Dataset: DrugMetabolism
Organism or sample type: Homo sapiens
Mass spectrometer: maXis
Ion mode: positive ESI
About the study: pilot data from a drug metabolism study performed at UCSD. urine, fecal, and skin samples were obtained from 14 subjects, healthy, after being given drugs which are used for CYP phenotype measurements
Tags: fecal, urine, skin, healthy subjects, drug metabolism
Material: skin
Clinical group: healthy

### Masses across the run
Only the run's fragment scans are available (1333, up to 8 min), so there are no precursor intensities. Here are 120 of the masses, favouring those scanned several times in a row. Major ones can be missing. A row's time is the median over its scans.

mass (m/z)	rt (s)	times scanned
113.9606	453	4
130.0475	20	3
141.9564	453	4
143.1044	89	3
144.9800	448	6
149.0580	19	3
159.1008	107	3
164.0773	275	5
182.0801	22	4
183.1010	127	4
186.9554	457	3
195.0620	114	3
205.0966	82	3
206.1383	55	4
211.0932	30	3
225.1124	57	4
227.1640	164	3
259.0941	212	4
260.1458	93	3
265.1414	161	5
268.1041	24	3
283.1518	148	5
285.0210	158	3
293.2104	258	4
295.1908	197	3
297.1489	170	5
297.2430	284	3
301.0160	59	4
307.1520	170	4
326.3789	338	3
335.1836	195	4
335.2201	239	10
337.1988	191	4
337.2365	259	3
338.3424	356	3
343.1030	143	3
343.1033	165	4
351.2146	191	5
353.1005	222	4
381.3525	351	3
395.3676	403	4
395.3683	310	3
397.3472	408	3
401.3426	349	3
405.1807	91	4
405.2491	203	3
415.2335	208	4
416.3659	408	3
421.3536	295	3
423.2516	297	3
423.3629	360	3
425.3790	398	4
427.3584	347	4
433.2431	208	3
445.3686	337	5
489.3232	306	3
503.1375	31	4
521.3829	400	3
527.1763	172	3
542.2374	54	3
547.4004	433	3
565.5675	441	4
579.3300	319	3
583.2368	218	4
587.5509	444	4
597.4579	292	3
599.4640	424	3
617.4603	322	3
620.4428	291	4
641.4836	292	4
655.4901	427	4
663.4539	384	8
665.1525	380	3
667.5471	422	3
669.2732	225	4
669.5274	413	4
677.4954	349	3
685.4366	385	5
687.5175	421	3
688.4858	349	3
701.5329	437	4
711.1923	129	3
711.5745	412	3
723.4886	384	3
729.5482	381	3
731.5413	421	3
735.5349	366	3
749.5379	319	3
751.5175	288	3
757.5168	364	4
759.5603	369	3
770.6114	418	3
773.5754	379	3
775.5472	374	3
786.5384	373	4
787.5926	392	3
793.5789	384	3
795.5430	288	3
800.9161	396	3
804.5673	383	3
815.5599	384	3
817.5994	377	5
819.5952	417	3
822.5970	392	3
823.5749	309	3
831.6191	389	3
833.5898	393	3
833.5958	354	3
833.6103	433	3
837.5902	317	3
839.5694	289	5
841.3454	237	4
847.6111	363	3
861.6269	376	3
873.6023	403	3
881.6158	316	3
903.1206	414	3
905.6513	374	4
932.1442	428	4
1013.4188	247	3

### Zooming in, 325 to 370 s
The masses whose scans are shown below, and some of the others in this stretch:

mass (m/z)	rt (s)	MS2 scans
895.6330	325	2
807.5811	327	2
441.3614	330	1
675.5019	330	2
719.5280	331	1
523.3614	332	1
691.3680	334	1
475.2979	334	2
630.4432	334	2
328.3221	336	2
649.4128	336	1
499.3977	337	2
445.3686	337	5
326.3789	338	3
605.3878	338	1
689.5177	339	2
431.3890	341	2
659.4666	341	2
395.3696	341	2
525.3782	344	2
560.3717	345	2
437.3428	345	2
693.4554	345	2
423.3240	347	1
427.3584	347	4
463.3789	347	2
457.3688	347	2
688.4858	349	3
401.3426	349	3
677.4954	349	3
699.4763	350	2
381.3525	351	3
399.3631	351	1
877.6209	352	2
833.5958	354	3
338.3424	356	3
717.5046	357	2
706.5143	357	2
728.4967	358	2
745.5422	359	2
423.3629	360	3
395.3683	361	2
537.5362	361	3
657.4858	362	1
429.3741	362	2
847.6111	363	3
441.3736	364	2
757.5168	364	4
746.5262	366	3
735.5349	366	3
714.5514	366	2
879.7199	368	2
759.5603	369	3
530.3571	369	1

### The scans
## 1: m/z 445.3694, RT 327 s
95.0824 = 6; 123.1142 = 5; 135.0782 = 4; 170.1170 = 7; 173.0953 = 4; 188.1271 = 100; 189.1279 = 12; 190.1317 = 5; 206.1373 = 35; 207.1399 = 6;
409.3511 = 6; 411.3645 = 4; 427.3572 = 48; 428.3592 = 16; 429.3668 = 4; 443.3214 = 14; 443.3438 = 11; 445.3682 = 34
Ion formula C29H49O3+; adduct and structure open. A better scan would help confirm this. Some main peaks are unassigned, so the spectrum may be mixed.

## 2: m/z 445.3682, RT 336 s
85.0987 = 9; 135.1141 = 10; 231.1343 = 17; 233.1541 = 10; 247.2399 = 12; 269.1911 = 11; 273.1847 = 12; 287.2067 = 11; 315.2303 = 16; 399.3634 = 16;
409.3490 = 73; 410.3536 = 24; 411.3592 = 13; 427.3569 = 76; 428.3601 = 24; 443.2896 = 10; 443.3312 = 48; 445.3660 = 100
Ion formula probably C29H49O3+.

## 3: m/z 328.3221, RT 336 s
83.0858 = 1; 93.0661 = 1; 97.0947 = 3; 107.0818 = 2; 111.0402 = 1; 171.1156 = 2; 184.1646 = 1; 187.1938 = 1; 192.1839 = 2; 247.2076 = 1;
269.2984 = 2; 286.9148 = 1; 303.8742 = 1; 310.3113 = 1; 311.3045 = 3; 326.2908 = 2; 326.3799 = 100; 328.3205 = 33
Ion formula probably C20H42NO2+. Some main peaks are unassigned, so the spectrum may be mixed.

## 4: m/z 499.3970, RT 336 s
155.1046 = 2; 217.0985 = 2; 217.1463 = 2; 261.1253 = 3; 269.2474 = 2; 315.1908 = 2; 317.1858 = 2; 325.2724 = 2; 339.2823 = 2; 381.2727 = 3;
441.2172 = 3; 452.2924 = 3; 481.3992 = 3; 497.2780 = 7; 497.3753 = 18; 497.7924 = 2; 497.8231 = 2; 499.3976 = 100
Ion formula probably C29H55O6+. A better scan would help confirm this.

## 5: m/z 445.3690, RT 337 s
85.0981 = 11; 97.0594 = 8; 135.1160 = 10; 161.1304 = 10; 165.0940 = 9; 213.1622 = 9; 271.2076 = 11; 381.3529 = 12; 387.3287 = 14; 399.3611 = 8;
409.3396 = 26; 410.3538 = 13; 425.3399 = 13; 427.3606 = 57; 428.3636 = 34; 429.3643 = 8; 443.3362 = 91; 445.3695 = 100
Ion formula C29H49O3+; adduct and structure open. A better scan would help confirm this.

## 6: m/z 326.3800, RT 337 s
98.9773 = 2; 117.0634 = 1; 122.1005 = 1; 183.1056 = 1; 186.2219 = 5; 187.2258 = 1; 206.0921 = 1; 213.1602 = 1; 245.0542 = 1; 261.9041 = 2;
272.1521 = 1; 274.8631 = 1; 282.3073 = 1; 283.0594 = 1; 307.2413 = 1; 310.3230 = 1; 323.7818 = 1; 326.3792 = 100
Tentatively Didecyl-dimethylammonium, CCCCCCCCCC[N+](C)(C)CCCCCCCCCC or a related isomer (C22H48N, [M]+).

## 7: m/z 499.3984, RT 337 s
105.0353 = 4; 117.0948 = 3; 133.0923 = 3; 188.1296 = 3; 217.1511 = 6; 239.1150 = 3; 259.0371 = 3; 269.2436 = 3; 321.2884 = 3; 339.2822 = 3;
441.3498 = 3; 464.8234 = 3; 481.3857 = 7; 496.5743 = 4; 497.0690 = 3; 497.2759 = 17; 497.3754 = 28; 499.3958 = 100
Ion formula probably C29H55O6+. A better scan would help confirm this.

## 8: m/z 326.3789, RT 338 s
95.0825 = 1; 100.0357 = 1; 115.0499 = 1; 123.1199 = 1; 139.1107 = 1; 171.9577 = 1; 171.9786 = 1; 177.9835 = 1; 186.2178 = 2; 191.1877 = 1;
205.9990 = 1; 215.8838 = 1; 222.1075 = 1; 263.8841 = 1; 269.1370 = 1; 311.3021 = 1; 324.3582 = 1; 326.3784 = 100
Ion formula probably C22H48N+. A better scan would help confirm this.

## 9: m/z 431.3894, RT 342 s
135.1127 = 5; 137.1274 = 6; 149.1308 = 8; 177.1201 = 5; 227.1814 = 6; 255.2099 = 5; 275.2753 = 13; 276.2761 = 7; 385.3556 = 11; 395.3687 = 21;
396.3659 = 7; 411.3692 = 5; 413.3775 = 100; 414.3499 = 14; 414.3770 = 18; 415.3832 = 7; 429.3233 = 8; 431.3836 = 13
Ion formula probably C29H51O2+.
Peak formulas, by exact mass: 431.3836 C29H51O2+ precursor; 413.3775 C29H49O+ (H2O lost); 395.3687 C29H47+ (2 H2O lost); 149.1308 C11H17+

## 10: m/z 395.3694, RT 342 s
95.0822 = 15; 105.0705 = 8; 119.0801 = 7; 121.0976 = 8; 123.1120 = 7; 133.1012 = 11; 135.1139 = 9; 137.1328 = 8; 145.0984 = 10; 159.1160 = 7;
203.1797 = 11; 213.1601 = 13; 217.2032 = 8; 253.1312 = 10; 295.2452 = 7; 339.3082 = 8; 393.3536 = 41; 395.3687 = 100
Ion formula probably C29H47+. A better scan would help confirm this.

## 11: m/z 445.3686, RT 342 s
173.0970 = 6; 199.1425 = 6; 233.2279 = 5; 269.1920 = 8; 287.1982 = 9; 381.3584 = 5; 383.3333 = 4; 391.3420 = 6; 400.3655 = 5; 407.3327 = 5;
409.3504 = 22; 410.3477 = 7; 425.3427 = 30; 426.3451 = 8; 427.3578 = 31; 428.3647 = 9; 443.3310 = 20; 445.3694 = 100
Ion formula probably C29H49O3+.

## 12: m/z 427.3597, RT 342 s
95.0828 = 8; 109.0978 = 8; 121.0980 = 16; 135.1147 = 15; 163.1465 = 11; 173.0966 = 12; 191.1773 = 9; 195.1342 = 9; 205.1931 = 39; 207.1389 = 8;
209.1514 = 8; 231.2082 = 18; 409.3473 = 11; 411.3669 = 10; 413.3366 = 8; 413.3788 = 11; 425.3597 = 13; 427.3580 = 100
Ion formula probably C29H47O2+.
Peak formulas, by exact mass: 427.3580 C29H47O2+ precursor; 413.3366 C28H45O2+ (CH2 lost); 409.3473 C29H45O+ (H2O lost); 231.2082 C17H27+; 209.1514 C13H21O2+; 207.1389 C13H19O2+; 205.1931 C15H25+; 191.1773 C14H23+; 173.0966 C12H13O+; 163.1465 C12H19+; 135.1147 C10H15+

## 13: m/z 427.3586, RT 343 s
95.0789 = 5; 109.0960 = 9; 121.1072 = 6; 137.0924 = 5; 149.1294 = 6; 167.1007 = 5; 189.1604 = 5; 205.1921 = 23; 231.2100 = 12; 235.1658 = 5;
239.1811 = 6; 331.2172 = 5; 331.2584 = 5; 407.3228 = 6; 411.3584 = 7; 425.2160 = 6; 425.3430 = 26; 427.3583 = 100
Ion formula probably C29H47O2+. A better scan would help confirm this.

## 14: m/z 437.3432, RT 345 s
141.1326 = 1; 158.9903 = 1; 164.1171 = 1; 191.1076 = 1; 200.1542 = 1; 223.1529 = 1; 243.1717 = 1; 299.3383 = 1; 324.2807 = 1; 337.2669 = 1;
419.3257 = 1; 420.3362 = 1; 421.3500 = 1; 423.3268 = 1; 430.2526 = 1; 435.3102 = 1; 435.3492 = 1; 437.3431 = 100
Ion formula probably C30H45O2+. A better scan would help confirm this.

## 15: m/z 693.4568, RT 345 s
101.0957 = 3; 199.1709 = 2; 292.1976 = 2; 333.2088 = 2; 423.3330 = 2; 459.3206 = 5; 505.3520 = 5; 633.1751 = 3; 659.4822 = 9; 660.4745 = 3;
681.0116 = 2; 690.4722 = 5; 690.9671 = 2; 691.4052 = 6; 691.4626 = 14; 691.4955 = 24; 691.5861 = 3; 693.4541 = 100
Ion formula C37H66NaO10+; adduct and structure open. This ion alone may not settle the call.

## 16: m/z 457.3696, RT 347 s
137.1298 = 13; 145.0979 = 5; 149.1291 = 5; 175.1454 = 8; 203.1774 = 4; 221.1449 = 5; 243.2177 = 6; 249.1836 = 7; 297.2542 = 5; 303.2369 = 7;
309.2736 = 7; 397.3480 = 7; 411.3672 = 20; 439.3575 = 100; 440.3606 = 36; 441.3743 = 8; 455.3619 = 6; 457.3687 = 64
Ion C30H49O3+, likely [M+H]+ of C30H48O3; structure open.
Peak formulas, by exact mass: 439.3575 C30H47O2+ (H2O lost); 397.3480 C28H45O+ (C2H4O2 lost); 297.2542 C22H33+; 249.1836 C16H25O2+; 203.1774 C15H23+; 175.1454 C13H19+

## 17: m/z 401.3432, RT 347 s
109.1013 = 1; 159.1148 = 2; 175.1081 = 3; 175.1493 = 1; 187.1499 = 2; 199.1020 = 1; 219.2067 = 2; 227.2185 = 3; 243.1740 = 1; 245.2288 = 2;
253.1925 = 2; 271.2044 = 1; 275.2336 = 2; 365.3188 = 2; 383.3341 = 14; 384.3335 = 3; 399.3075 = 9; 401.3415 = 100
Ion formula C27H45O2+; adduct and structure open. A better scan would help confirm this.

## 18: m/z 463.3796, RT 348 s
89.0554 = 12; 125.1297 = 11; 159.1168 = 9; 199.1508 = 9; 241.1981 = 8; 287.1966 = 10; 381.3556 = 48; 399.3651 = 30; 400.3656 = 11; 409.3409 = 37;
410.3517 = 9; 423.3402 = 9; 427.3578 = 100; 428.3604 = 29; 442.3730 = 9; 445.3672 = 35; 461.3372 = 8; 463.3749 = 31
Ion formula probably C29H51O4+.
Peak formulas, by exact mass: 463.3749 C29H51O4+ precursor; 445.3672 C29H49O3+ (H2O lost); 427.3578 C29H47O2+ (2 H2O lost); 423.3402 C26H47O4+ (C3H4 lost); 409.3409 C29H45O+ (3 H2O lost); 159.1168 C12H15+

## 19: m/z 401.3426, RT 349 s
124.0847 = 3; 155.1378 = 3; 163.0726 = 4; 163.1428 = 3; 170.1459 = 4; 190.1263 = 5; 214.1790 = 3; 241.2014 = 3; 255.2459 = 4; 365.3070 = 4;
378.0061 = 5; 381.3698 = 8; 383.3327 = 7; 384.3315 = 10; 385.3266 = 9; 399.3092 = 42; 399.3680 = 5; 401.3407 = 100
Ion formula C27H45O2+; adduct and structure open. A better scan would help confirm this.

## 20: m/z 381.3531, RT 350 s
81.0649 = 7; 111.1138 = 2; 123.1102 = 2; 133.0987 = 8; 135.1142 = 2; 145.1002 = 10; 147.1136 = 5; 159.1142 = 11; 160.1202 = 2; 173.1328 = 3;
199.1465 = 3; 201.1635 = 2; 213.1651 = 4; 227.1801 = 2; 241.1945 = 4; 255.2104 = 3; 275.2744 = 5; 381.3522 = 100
Ion formula probably C28H45+. A better scan would help confirm this.

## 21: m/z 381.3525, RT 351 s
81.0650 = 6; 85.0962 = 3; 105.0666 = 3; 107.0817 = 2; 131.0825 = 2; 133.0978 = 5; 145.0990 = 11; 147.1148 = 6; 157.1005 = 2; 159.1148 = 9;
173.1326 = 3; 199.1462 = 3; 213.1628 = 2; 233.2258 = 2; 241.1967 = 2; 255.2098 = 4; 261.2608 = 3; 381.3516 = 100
Ion formula C28H45+; adduct and structure open. Class: Steroids and steroid derivatives.
Peak formulas, by exact mass: 381.3516 C28H45+ precursor; 255.2098 C19H27+; 233.2258 C17H29+; 213.1628 C16H21+; 199.1462 C15H19+; 173.1326 C13H17+; 159.1148 C12H15+; 157.1005 C12H13+; 147.1148 C11H15+; 145.0990 C11H13+

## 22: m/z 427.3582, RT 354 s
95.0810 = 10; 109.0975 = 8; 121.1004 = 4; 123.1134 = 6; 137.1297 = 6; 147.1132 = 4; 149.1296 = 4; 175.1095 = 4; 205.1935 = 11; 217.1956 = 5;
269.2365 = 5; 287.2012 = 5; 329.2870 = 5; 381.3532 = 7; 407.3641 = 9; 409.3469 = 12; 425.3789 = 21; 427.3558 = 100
Ion formula probably C29H47O2+.

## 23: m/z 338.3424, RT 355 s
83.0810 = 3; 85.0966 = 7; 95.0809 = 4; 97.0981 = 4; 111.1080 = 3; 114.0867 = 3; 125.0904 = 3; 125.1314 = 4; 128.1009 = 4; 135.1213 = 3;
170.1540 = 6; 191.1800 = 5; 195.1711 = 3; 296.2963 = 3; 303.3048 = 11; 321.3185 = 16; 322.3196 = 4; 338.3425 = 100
Ion formula C22H44NO+; adduct and structure open.

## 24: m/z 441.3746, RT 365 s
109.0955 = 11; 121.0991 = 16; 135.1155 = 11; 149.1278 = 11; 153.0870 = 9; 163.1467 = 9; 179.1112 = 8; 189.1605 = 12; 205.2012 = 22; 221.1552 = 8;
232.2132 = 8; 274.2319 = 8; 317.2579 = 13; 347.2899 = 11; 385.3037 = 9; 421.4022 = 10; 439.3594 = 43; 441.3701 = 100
Ion formula probably C30H49O2+.

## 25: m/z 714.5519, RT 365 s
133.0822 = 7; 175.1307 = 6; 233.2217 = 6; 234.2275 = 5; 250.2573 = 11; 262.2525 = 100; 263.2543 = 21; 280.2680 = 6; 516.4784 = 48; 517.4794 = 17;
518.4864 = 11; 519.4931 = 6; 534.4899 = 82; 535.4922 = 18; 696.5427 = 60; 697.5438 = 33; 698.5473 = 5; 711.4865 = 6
A weak lead: HexCer 34:2;O3, C40H75NO9, [M+H]+.
Peak formulas, by exact mass: 696.5427 C40H74NO8+ (H2O lost); 534.4899 C34H64NO3+; 519.4931 C38H63+; 518.4864 C34H64NO2+; 516.4784 C34H62NO2+; 262.2525 C18H32N+; 175.1307 C9H19O3+

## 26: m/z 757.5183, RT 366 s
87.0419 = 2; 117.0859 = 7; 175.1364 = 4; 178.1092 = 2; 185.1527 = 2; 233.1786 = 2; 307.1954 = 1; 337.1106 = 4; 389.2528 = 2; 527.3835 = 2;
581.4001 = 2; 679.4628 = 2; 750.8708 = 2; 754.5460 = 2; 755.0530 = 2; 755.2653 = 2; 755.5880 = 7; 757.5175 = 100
Precursor loses C6H6 to 679.4628. By mass alone: 87.0419 C4H7O2+.

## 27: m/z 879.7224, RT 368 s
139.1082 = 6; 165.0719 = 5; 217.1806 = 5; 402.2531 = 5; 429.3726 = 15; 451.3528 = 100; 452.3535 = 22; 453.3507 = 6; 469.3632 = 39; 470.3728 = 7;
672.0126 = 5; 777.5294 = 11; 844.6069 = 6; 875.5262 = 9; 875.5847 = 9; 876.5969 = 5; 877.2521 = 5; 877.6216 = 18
Ion formula probably C58H96NaO4+. A better scan would help confirm this.
Peak formulas, by exact mass: 217.1806 C12H25O3+; 139.1082 C7H16NaO+

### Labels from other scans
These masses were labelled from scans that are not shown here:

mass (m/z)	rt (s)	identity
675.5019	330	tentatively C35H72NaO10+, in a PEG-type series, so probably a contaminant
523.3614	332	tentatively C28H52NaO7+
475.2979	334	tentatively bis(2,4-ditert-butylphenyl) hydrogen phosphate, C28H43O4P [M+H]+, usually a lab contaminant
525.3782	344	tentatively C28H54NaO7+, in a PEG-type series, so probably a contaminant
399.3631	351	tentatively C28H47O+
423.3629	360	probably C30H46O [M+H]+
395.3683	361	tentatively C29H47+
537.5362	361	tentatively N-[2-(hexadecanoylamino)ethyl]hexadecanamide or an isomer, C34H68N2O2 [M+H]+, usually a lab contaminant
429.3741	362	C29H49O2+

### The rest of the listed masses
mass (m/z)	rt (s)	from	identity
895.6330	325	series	probably an ethoxylated polymer, one of a series 44.026 Da apart in neutral mass
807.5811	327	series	probably an ethoxylated polymer, one of a series 44.026 Da apart in neutral mass
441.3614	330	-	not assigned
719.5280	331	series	probably an ethoxylated polymer, one of a series 44.026 Da apart in neutral mass
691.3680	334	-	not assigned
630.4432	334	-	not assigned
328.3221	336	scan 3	tentatively C20H42NO2+ (the spectrum may be mixed)
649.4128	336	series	probably an ethoxylated polymer, one of a series 44.026 Da apart in neutral mass
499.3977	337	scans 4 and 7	tentatively C29H55O6+
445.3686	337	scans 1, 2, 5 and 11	probably C29H49O3+ (the spectrum may be mixed)
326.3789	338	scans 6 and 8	tentatively Didecyl-dimethylammonium or an isomer, C22H48N [M]+, usually a lab contaminant
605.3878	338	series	probably an ethoxylated polymer, one of a series 44.026 Da apart in neutral mass
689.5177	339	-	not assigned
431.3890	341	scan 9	tentatively C29H51O2+
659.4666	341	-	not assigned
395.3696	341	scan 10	tentatively C29H47+
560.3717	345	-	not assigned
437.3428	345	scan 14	tentatively C30H45O2+
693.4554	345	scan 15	probably C37H66NaO10+
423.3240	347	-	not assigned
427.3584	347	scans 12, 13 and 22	tentatively C29H47O2+
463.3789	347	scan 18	tentatively C29H51O4+
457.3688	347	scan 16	probably C30H48O3 [M+H]+
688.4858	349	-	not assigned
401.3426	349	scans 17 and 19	probably C27H45O2+
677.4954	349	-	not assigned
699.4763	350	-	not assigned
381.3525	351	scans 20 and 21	tentatively C28H45+
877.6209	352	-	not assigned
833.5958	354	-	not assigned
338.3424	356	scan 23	probably C22H44NO+
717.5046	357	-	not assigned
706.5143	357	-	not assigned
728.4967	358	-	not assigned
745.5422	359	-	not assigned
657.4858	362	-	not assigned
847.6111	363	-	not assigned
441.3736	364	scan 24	tentatively C30H49O2+
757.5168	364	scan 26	not assigned
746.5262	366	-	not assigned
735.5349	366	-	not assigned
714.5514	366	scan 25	tentatively HexCer 34:2;O3, C40H75NO9 [M+H]+
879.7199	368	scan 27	tentatively C58H96NaO4+
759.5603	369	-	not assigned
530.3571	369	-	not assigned